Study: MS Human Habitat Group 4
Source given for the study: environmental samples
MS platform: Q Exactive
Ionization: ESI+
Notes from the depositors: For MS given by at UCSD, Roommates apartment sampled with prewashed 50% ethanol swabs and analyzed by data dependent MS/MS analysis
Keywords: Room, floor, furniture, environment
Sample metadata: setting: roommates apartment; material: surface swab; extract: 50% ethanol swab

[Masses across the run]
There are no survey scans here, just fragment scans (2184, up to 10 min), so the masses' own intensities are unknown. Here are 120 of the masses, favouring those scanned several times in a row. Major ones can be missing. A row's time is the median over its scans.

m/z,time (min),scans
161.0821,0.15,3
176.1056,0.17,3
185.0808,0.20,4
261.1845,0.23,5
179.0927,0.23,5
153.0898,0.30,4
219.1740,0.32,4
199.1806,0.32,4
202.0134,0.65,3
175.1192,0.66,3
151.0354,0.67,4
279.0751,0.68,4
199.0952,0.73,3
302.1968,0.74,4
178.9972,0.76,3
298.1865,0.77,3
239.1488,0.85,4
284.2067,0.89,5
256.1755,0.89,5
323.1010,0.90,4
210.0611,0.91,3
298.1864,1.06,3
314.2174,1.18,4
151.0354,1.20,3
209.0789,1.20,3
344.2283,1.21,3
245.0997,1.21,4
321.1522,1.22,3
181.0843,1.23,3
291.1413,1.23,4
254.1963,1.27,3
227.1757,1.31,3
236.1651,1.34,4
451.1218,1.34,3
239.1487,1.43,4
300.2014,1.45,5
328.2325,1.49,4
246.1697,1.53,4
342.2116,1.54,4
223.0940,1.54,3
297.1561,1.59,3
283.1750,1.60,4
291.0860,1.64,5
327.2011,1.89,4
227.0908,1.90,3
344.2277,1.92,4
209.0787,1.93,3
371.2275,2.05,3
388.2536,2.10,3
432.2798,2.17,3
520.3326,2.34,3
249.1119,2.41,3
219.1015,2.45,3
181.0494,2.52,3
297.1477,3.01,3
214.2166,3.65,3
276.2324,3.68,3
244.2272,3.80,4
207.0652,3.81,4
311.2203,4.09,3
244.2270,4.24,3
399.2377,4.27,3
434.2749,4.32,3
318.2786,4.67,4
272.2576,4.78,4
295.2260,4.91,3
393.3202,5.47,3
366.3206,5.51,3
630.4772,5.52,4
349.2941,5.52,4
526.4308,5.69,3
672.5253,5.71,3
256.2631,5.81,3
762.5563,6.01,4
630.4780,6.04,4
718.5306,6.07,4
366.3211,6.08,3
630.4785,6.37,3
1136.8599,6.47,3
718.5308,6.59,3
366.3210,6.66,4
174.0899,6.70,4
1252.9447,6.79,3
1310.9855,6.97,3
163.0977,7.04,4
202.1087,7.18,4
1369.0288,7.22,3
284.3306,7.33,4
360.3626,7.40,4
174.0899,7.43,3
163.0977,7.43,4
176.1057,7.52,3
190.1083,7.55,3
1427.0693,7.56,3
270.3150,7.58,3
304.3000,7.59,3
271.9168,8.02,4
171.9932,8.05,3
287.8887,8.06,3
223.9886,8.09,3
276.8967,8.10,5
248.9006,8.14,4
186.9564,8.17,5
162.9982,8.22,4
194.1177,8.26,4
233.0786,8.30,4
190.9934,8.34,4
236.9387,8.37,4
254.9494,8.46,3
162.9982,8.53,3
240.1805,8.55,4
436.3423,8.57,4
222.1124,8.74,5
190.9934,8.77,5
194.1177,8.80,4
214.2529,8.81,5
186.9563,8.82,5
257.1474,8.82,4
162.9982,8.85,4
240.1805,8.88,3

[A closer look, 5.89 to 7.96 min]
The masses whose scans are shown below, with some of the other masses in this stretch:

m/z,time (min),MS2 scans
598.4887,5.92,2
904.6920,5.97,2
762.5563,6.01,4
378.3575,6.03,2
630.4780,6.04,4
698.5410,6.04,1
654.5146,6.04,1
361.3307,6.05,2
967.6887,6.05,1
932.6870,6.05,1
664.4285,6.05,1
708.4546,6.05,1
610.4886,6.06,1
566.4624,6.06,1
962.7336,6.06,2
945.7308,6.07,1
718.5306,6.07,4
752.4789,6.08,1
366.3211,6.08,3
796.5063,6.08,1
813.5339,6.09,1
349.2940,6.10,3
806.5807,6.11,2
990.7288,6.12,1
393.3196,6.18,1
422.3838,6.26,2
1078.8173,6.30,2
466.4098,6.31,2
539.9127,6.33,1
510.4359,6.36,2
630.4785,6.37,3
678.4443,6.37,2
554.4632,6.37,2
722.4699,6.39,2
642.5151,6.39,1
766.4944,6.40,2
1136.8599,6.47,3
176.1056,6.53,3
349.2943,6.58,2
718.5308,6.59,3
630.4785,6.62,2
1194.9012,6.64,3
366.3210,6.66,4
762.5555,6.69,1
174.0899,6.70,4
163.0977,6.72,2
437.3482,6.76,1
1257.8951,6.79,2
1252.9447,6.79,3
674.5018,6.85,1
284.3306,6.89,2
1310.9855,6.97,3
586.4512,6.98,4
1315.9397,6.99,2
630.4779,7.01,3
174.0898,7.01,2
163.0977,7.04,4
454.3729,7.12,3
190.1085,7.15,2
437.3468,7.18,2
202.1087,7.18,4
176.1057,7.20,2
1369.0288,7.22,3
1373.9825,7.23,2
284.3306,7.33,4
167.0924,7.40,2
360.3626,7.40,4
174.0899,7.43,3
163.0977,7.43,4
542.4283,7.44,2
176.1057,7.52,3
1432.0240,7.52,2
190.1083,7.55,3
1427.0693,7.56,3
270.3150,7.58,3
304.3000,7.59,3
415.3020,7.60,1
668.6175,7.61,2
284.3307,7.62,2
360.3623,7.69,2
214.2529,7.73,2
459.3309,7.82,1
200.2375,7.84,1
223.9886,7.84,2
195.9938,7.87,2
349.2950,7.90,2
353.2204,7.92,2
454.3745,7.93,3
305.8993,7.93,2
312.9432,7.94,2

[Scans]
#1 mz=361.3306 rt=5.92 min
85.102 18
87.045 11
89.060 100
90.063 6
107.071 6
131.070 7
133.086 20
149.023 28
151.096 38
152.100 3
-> [M+H]+ of C21H44O4; a weak lead is 2-[2-(2-pentadecoxyethoxy)ethoxy]ethanol, CCCCCCCCCCCCCCCOCCOCCOCCO or something close to it. Likely class: Organooxygen compounds.
Peaks: 151.096 C6H15O4+; 131.070 C6H11O3+; 107.071 C4H11O3+; 87.045 C4H7O2+; 85.102 C6H13+

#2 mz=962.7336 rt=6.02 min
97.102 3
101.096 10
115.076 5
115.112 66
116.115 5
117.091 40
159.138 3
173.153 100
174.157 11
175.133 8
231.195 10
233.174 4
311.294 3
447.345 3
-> Best ion formula, uncertain: C49H104NO16+.
Peaks: 231.195 C13H27O3+; 175.133 C9H19O3+; 173.153 C10H21O2+; 117.091 C6H13O2+; 115.112 C7H15O+; 115.076 C6H11O2+; 101.096 C6H13O+
Chance of each structure for C49H100O16 [M+NH4]+: CCCCOCC(C)OCC(C)OCC(C)OCC(C)OCC(C)OCC(C)OCC(C)OCC(C)OCC(C)OCC(C)OCC(C)OCC(C)OCC(C)OCC(C)OCC(C)O (in silico), p=13%; something else, p=87%

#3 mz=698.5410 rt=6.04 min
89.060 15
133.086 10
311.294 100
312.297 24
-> Likely CCCCCCCCCCCCCCCCCC(=O)OCCOCCOCCOCCOCCOCCOCCOCCOCCO or a close isomer (C36H72O11, [M+NH4]+). Likely class: Fatty Acyls.
Peaks: 311.294 C20H39O2+; 89.060 C4H9O2+

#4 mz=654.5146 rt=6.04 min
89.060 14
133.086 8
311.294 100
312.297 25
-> Likely CCCCCCCCCCCCCCCCCC(=O)OCCOCCOCCOCCOCCOCCOCCOCCO or a close isomer (C34H68O10, [M+NH4]+). Likely class: Fatty Acyls.
Peaks: 311.294 C20H39O2+

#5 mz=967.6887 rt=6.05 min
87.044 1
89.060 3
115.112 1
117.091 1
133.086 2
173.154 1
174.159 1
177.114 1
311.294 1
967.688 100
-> Best ion formula, uncertain: C49H100NaO16+. Another ion of the same compound would help confirm this.
Peaks: 967.688 C49H100NaO16+ (precursor); 311.294 C20H39O2+; 173.154 C10H21O2+; 117.091 C6H13O2+; 115.112 C7H15O+; 89.060 C4H9O2+; 87.044 C4H7O2+

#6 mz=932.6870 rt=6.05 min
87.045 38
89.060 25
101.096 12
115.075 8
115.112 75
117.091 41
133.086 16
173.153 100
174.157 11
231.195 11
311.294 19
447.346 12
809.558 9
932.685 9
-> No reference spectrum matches. No formula scored well. Fragments with one fitting formula: 117.091 C6H13O2+, 115.112 C7H15O+, 115.075 C6H11O2+, 101.096 C6H13O+, 89.060 C4H9O2+, 87.045 C4H7O2+.

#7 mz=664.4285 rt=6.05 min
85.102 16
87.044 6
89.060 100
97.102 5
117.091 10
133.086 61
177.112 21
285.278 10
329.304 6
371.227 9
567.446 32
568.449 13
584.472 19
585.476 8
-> [M+NH4]+ of C30H62O12S; a weak lead is CCCCCCCCCCCCCCOCCOCCOCCOCCOCCOCCOCCOCCOS(=O)(=O)O or something close to it. Likely class: Organic sulfuric acids and derivatives.
Peaks: 567.446 C30H63O9+ (H3NO3S lost); 371.227 C16H35O9+; 329.304 C20H41O3+; 285.278 C18H37O2+; 177.112 C8H17O4+; 117.091 C6H13O2+; 97.102 C7H13+; 89.060 C4H9O2+; 87.044 C4H7O2+; 85.102 C6H13+

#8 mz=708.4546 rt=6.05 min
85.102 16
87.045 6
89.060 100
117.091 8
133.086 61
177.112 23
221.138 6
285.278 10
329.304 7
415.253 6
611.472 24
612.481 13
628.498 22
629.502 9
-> Likely formula C32H66O13S ([M+NH4]+, ion C32H70NO13S+). Likely class: Organic sulfuric acids and derivatives.
Peaks: 611.472 C32H67O10+ (H3NO3S lost); 415.253 C18H39O10+; 329.304 C20H41O3+; 285.278 C18H37O2+; 221.138 C10H21O5+; 177.112 C8H17O4+; 117.091 C6H13O2+; 89.060 C4H9O2+; 87.045 C4H7O2+; 85.102 C6H13+
Chance of each structure for C32H66O13S [M+NH4]+: CCCCCCCCCCCCCCOCCOCCOCCOCCOCCOCCOCCOCCOCCOS(=O)(=O)O, p=50%; something else, p=50%

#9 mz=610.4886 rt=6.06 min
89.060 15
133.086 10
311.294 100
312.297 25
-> [M+NH4]+ of C32H64O9; a weak lead is CCCCCCCCCCCCCCCCCC(=O)OCCOCCOCCOCCOCCOCCOCCO or something close to it. Likely class: Fatty Acyls.
Peaks: 311.294 C20H39O2+

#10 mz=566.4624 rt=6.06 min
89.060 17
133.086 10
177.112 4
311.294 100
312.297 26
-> Likely CCCCCCCCCCCCCCCCCC(=O)OCCOCCOCCOCCOCCOCCO or a close isomer (C30H60O8, [M+NH4]+). Likely class: Fatty Acyls.
Peaks: 311.294 C20H39O2+

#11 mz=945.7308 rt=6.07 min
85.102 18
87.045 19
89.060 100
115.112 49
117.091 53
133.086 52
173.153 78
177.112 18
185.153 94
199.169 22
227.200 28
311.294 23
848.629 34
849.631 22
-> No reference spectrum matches. No formula scored well. Fragments with one fitting formula: 117.091 C6H13O2+, 115.112 C7H15O+, 89.060 C4H9O2+, 87.045 C4H7O2+, 85.102 C6H13+.

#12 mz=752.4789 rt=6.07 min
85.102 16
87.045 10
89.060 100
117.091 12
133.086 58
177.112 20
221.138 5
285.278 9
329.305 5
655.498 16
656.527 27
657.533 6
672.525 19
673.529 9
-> [M+NH4]+ of C34H70O14S; a weak lead is CCCCCCCCCCCCCCOCCOCCOCCOCCOCCOCCOCCOCCOCCOCCOS(=O)(=O)O or something close to it.
Peaks: 655.498 C34H71O11+ (H3NO3S lost); 329.305 C20H41O3+; 285.278 C18H37O2+; 221.138 C10H21O5+; 177.112 C8H17O4+; 117.091 C6H13O2+; 89.060 C4H9O2+; 87.045 C4H7O2+; 85.102 C6H13+

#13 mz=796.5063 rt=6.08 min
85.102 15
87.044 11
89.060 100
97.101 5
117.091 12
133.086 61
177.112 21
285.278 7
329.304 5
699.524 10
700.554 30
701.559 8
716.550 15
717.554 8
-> [M+NH4]+ of C36H74O15S; a weak lead is CCCCCCCCCCCCCCOCCOCCOCCOCCOCCOCCOCCOCCOCCOCCOCCOS(=O)(=O)O or something close to it.
Peaks: 699.524 C36H75O12+ (H3NO3S lost); 329.304 C20H41O3+; 285.278 C18H37O2+; 177.112 C8H17O4+; 117.091 C6H13O2+; 97.101 C7H13+; 89.060 C4H9O2+; 87.044 C4H7O2+; 85.102 C6H13+

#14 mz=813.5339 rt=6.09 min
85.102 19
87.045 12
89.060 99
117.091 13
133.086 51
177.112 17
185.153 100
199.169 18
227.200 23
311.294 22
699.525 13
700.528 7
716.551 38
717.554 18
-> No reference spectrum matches. No formula scored well. Fragments with one fitting formula: 117.091 C6H13O2+, 89.060 C4H9O2+, 87.045 C4H7O2+, 85.102 C6H13+.

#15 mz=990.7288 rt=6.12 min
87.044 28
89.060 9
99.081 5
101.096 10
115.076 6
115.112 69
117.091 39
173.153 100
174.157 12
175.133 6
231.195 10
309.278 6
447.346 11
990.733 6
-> Best ion formula, uncertain: C50H104NO17+. Another ion of the same compound would help confirm this.
Peaks: 990.733 C50H104NO17+ (precursor); 447.346 C28H47O4+; 309.278 C20H37O2+; 231.195 C13H27O3+; 175.133 C9H19O3+; 173.153 C10H21O2+; 117.091 C6H13O2+; 115.112 C7H15O+; 115.076 C6H11O2+; 101.096 C6H13O+; 99.081 C6H11O+; 89.060 C4H9O2+; 87.044 C4H7O2+

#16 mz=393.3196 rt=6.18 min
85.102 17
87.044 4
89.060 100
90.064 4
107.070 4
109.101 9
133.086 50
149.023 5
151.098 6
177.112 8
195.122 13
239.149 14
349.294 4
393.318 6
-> [M+H]+ of C21H44O6; a weak lead is 2-[2-[2-[2-(2-undecoxyethoxy)ethoxy]ethoxy]ethoxy]ethanol, CCCCCCCCCCCOCCOCCOCCOCCOCCO or something close to it. Likely class: Organooxygen compounds.
Peaks: 393.318 C21H45O6+ (precursor); 349.294 C19H41O5+ (C2H4O lost); 239.149 C10H23O6+; 195.122 C8H19O5+; 109.101 C8H13+; 85.102 C6H13+

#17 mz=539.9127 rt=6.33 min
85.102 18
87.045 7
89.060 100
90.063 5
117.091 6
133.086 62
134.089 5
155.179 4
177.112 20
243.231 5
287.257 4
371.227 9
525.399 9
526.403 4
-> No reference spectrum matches. No formula scored well. Fragments with one fitting formula: 117.091 C6H13O2+, 89.060 C4H9O2+, 87.045 C4H7O2+, 85.102 C6H13+.

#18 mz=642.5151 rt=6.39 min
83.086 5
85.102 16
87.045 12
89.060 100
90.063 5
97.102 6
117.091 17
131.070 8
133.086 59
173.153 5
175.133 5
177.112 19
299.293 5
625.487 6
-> Composition C33H72NO10+; not identified further. Likely class: Organooxygen compounds.
Peaks: 625.487 C33H69O10+ (NH3 lost); 299.293 C19H39O2+; 177.112 C8H17O4+; 175.133 C9H19O3+; 173.153 C10H21O2+; 131.070 C6H11O3+; 117.091 C6H13O2+; 97.102 C7H13+; 89.060 C4H9O2+; 87.045 C4H7O2+; 85.102 C6H13+; 83.086 C6H11+

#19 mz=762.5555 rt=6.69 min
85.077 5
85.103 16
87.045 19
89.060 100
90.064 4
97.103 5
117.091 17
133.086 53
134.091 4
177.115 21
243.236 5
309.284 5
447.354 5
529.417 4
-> Best ion formula, uncertain: C37H80NO14+. Likely class: Organooxygen compounds.
Peaks: 177.115 C11H15NO+•; 117.091 C6H13O2+; 89.060 C4H9O2+; 87.045 C4H7O2+

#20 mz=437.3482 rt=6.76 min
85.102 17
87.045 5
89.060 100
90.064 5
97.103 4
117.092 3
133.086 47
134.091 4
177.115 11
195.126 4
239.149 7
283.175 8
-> [M+H]+ of C23H48O7; a weak lead is CCCCCCCCCCCOCCOCCOCCOCCOCCOCCO or something close to it. Likely class: Organooxygen compounds.
Peaks: 283.175 C12H27O7+; 239.149 C10H23O6+; 89.060 C4H9O2+; 85.102 C6H13+
Chance of each structure for C23H48O7 [M+H]+: CCCCCCCCCCCOCCOCCOCCOCCOCCOCCO, p=35%; something else, p=65%

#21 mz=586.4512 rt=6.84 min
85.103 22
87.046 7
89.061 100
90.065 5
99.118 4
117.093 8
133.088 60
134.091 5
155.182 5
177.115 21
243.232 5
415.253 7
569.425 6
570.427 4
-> Composition C29H64NO10+; not identified further. A better scan would help confirm this.

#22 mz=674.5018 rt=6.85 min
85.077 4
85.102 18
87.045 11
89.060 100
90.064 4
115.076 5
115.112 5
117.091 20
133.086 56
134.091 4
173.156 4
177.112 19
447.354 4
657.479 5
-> [M+NH4]+ of C33H68O12; a weak lead is CCCCCCCCCCCOCCOCCOCCOCCOCCOCCOCCOCCOCCOCCOCCO or something close to it. Likely class: Organooxygen compounds.
Peaks: 657.479 C33H69O12+ (NH3 lost); 177.112 C8H17O4+; 117.091 C6H13O2+; 115.112 C7H15O+; 115.076 C6H11O2+; 89.060 C4H9O2+; 87.045 C4H7O2+; 85.102 C6H13+
Chance of each structure for C33H68O12 [M+NH4]+: CCCCCCCCCCCOCCOCCOCCOCCOCCOCCOCCOCCOCCOCCOCCO, p=36%; something else, p=64%

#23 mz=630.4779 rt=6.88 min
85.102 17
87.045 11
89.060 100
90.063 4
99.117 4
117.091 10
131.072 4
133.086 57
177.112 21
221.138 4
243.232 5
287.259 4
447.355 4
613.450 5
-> [M+NH4]+ of C31H64O11; a weak lead is CCCCCCCCCCCOCCOCCOCCOCCOCCOCCOCCOCCOCCOCCO or something close to it. Likely class: Organooxygen compounds.
Peaks: 613.450 C31H65O11+ (NH3 lost); 287.259 C17H35O3+; 243.232 C15H31O2+; 221.138 C10H21O5+; 177.112 C8H17O4+; 117.091 C6H13O2+; 99.117 C7H15+; 89.060 C4H9O2+; 87.045 C4H7O2+; 85.102 C6H13+

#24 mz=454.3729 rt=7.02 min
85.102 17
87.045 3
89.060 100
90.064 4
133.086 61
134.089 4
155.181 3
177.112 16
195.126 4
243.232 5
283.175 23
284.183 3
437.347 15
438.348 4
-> [M+NH4]+ of C23H48O7; a weak lead is CCCCCCCCCCCOCCOCCOCCOCCOCCOCCO or something close to it. Likely class: Organooxygen compounds.
Peaks: 437.347 C23H49O7+ (NH3 lost); 283.175 C12H27O7+; 243.232 C15H31O2+; 177.112 C8H17O4+; 89.060 C4H9O2+; 85.102 C6H13+

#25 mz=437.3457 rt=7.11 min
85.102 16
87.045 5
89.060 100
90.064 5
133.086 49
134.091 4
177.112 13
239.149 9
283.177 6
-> [M+H]+ of C23H48O7; a weak lead is CCCCCCCCCCCOCCOCCOCCOCCOCCOCCO or something close to it. Likely class: Organooxygen compounds.
Peaks: 283.177 C12H27O7+; 239.149 C10H23O6+; 177.112 C8H17O4+; 89.060 C4H9O2+; 85.102 C6H13+
Chance of each structure for C23H48O7 [M+H]+: CCCCCCCCCCCOCCOCCOCCOCCOCCOCCO, p=35%; something else, p=65%

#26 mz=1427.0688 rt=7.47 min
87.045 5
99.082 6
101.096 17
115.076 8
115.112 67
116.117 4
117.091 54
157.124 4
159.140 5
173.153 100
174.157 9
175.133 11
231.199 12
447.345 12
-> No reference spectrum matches. No formula scored well. Fragments with one fitting formula: 117.091 C6H13O2+, 115.112 C7H15O+, 115.076 C6H11O2+, 101.096 C6H13O+.

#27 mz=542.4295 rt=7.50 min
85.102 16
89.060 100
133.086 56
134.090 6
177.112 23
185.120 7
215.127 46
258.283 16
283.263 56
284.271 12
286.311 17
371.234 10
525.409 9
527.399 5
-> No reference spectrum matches. No formula scored well. Fragments with one fitting formula: 89.060 C4H9O2+, 85.102 C6H13+.

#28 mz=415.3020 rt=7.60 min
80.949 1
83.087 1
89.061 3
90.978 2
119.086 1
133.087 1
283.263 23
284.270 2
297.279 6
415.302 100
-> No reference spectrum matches. No formula scored well.

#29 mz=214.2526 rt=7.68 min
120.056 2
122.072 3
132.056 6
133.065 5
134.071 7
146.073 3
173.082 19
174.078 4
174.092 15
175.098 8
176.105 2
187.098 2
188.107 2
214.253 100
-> Best ion formula, uncertain: C14H32N+.

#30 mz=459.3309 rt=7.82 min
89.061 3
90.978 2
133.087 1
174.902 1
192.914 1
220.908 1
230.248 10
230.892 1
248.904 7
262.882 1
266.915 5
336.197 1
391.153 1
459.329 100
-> Composition C23H48NaO7+; not identified further. Another ion of the same compound would help confirm this.

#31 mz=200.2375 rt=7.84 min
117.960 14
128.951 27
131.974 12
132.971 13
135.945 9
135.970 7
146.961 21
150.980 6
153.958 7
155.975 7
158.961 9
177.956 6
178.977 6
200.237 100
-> Best ion formula, uncertain: C13H30N+.

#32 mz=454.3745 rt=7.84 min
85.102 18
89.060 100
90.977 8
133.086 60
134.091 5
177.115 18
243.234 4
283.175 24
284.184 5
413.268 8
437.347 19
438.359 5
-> [M+NH4]+ of C23H48O7; a weak lead is CCCCCCCCCCCOCCOCCOCCOCCOCCOCCO or something close to it. Likely class: Organooxygen compounds.
Peaks: 437.347 C23H49O7+ (NH3 lost); 283.175 C12H27O7+; 177.115 C11H15NO+•; 89.060 C4H9O2+; 85.102 C6H13+

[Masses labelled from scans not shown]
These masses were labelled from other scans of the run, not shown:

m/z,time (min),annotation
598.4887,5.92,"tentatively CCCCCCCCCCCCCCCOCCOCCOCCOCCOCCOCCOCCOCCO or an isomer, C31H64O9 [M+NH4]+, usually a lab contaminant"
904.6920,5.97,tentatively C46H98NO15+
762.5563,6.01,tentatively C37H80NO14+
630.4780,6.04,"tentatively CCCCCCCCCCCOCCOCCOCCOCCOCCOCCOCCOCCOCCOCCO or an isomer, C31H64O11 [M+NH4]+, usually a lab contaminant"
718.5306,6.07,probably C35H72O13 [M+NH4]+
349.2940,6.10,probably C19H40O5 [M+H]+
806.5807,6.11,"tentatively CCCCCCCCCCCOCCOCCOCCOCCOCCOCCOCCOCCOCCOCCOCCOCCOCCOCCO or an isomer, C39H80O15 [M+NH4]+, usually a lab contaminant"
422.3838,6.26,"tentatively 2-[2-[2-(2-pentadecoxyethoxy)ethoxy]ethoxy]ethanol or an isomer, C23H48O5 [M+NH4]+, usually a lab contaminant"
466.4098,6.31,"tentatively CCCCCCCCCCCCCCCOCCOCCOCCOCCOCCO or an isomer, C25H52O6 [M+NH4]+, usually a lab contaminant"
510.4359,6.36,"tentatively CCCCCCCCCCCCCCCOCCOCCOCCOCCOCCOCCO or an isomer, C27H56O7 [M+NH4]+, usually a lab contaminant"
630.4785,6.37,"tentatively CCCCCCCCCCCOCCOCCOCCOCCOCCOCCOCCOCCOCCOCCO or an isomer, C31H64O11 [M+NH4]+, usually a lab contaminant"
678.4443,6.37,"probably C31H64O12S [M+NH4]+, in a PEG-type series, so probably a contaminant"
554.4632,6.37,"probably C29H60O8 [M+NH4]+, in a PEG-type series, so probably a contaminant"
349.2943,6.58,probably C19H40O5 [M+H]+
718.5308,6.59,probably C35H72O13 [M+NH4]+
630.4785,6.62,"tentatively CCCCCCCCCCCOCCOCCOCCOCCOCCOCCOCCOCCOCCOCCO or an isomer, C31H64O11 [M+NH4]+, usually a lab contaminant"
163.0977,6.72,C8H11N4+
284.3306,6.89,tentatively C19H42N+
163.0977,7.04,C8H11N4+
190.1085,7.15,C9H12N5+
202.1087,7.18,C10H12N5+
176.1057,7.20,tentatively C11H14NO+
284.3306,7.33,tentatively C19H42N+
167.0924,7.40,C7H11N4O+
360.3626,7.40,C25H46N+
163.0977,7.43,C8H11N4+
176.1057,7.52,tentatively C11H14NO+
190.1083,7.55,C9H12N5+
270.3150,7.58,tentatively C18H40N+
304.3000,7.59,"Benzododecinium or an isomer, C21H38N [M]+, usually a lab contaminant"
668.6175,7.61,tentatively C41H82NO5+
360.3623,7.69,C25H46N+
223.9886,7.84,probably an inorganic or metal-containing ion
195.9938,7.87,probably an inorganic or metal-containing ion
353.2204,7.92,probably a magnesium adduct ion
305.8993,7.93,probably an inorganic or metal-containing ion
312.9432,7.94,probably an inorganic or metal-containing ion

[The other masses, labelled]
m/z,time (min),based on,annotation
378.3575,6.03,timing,"probably [M+NH4]+ of the molecule that gives 361.3307 (tentatively 2-[2-(2-pentadecoxyethoxy)ethoxy]ethanol or an isomer), usually a lab contaminant"
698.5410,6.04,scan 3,"likely CCCCCCCCCCCCCCCCCC(=O)OCCOCCOCCOCCOCCOCCOCCOCCOCCO or an isomer, C36H72O11 [M+NH4]+, usually a lab contaminant"
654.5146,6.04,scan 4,"likely CCCCCCCCCCCCCCCCCC(=O)OCCOCCOCCOCCOCCOCCOCCOCCO or an isomer, C34H68O10 [M+NH4]+, usually a lab contaminant"
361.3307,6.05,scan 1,"tentatively 2-[2-(2-pentadecoxyethoxy)ethoxy]ethanol or an isomer, C21H44O4 [M+H]+, usually a lab contaminant"
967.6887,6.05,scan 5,tentatively C49H100NaO16+
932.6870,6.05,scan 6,not assigned
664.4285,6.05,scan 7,"tentatively CCCCCCCCCCCCCCOCCOCCOCCOCCOCCOCCOCCOCCOS(=O)(=O)O or an isomer, C30H62O12S [M+NH4]+, usually a lab contaminant"
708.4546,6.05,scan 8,"probably C32H66O13S [M+NH4]+, in a PEG-type series, so probably a contaminant"
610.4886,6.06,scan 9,"tentatively CCCCCCCCCCCCCCCCCC(=O)OCCOCCOCCOCCOCCOCCOCCO or an isomer, C32H64O9 [M+NH4]+, usually a lab contaminant"
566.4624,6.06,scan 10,"likely CCCCCCCCCCCCCCCCCC(=O)OCCOCCOCCOCCOCCOCCO or an isomer, C30H60O8 [M+NH4]+, usually a lab contaminant"
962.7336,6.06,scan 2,tentatively C49H104NO16+
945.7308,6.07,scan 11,not assigned
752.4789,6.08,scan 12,"tentatively CCCCCCCCCCCCCCOCCOCCOCCOCCOCCOCCOCCOCCOCCOCCOS(=O)(=O)O or an isomer, C34H70O14S [M+NH4]+, usually a lab contaminant"
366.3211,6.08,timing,probably [M+NH4]+ of the molecule that gives 349.2940 (C19H40O5)
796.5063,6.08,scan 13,"tentatively CCCCCCCCCCCCCCOCCOCCOCCOCCOCCOCCOCCOCCOCCOCCOCCOS(=O)(=O)O or an isomer, C36H74O15S [M+NH4]+, usually a lab contaminant"
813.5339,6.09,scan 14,not assigned
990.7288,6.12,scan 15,tentatively C50H104NO17+
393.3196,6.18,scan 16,"tentatively 2-[2-[2-[2-(2-undecoxyethoxy)ethoxy]ethoxy]ethoxy]ethanol or an isomer, C21H44O6 [M+H]+, usually a lab contaminant"
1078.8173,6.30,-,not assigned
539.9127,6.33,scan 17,not assigned
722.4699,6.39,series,"likely a PEG-type polymer or detergent, in a series 44.026 Da apart in neutral mass"
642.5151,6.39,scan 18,"C33H72NO10+, in a PEG-type series, so probably a contaminant"
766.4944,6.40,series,"likely a PEG-type polymer or detergent, in a series 44.026 Da apart in neutral mass"
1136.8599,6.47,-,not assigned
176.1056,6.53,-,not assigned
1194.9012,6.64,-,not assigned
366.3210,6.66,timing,probably [M+NH4]+ of the molecule that gives 349.2943 (C19H40O5)
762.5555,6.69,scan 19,tentatively C37H80NO14+
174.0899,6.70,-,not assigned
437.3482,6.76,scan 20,"tentatively CCCCCCCCCCCOCCOCCOCCOCCOCCOCCO or an isomer, C23H48O7 [M+H]+, usually a lab contaminant"
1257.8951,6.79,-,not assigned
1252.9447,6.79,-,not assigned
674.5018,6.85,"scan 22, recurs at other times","tentatively CCCCCCCCCCCOCCOCCOCCOCCOCCOCCOCCOCCOCCOCCOCCO or an isomer, C33H68O12 [M+NH4]+, usually a lab contaminant (perhaps background, or a peak's tail)"
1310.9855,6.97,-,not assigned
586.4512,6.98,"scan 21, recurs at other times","probably C29H64NO10+ (perhaps background, or a peak's tail)"
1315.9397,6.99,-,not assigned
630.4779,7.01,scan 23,"tentatively CCCCCCCCCCCOCCOCCOCCOCCOCCOCCOCCOCCOCCOCCO or an isomer, C31H64O11 [M+NH4]+, usually a lab contaminant"
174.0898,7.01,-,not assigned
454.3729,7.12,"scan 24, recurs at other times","tentatively CCCCCCCCCCCOCCOCCOCCOCCOCCOCCO or an isomer, C23H48O7 [M+NH4]+, usually a lab contaminant (perhaps background, or a peak's tail)"
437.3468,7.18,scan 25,"tentatively CCCCCCCCCCCOCCOCCOCCOCCOCCOCCO or an isomer, C23H48O7 [M+H]+, usually a lab contaminant"
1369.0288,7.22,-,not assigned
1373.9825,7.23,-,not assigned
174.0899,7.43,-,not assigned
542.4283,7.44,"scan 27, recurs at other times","not assigned (perhaps background, or a peak's tail)"
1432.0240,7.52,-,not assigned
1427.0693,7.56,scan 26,not assigned
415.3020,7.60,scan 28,not assigned
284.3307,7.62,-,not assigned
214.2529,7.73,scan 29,tentatively C14H32N+
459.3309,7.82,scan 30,probably C23H48NaO7+
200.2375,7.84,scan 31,tentatively C13H30N+
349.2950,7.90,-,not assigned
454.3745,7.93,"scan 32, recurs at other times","tentatively CCCCCCCCCCCOCCOCCOCCOCCOCCOCCO or an isomer, C23H48O7 [M+NH4]+, usually a lab contaminant (perhaps background, or a peak's tail)"

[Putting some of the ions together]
- At 6.05 min, 2 masses probably come from one molecule, tentatively 2-[2-(2-pentadecoxyethoxy)ethoxy]ethanol or an isomer (C21H44O4), usually a lab contaminant: 361.3307 [M+H]+ and 378.3575 [M+NH4]+.
- At 6.10 min, 2 masses probably come from one molecule, C19H40O5: 349.2940 [M+H]+ and 366.3211 [M+NH4]+.
- At 6.58 min, 2 masses probably come from one molecule, C19H40O5: 349.2943 [M+H]+ and 366.3210 [M+NH4]+.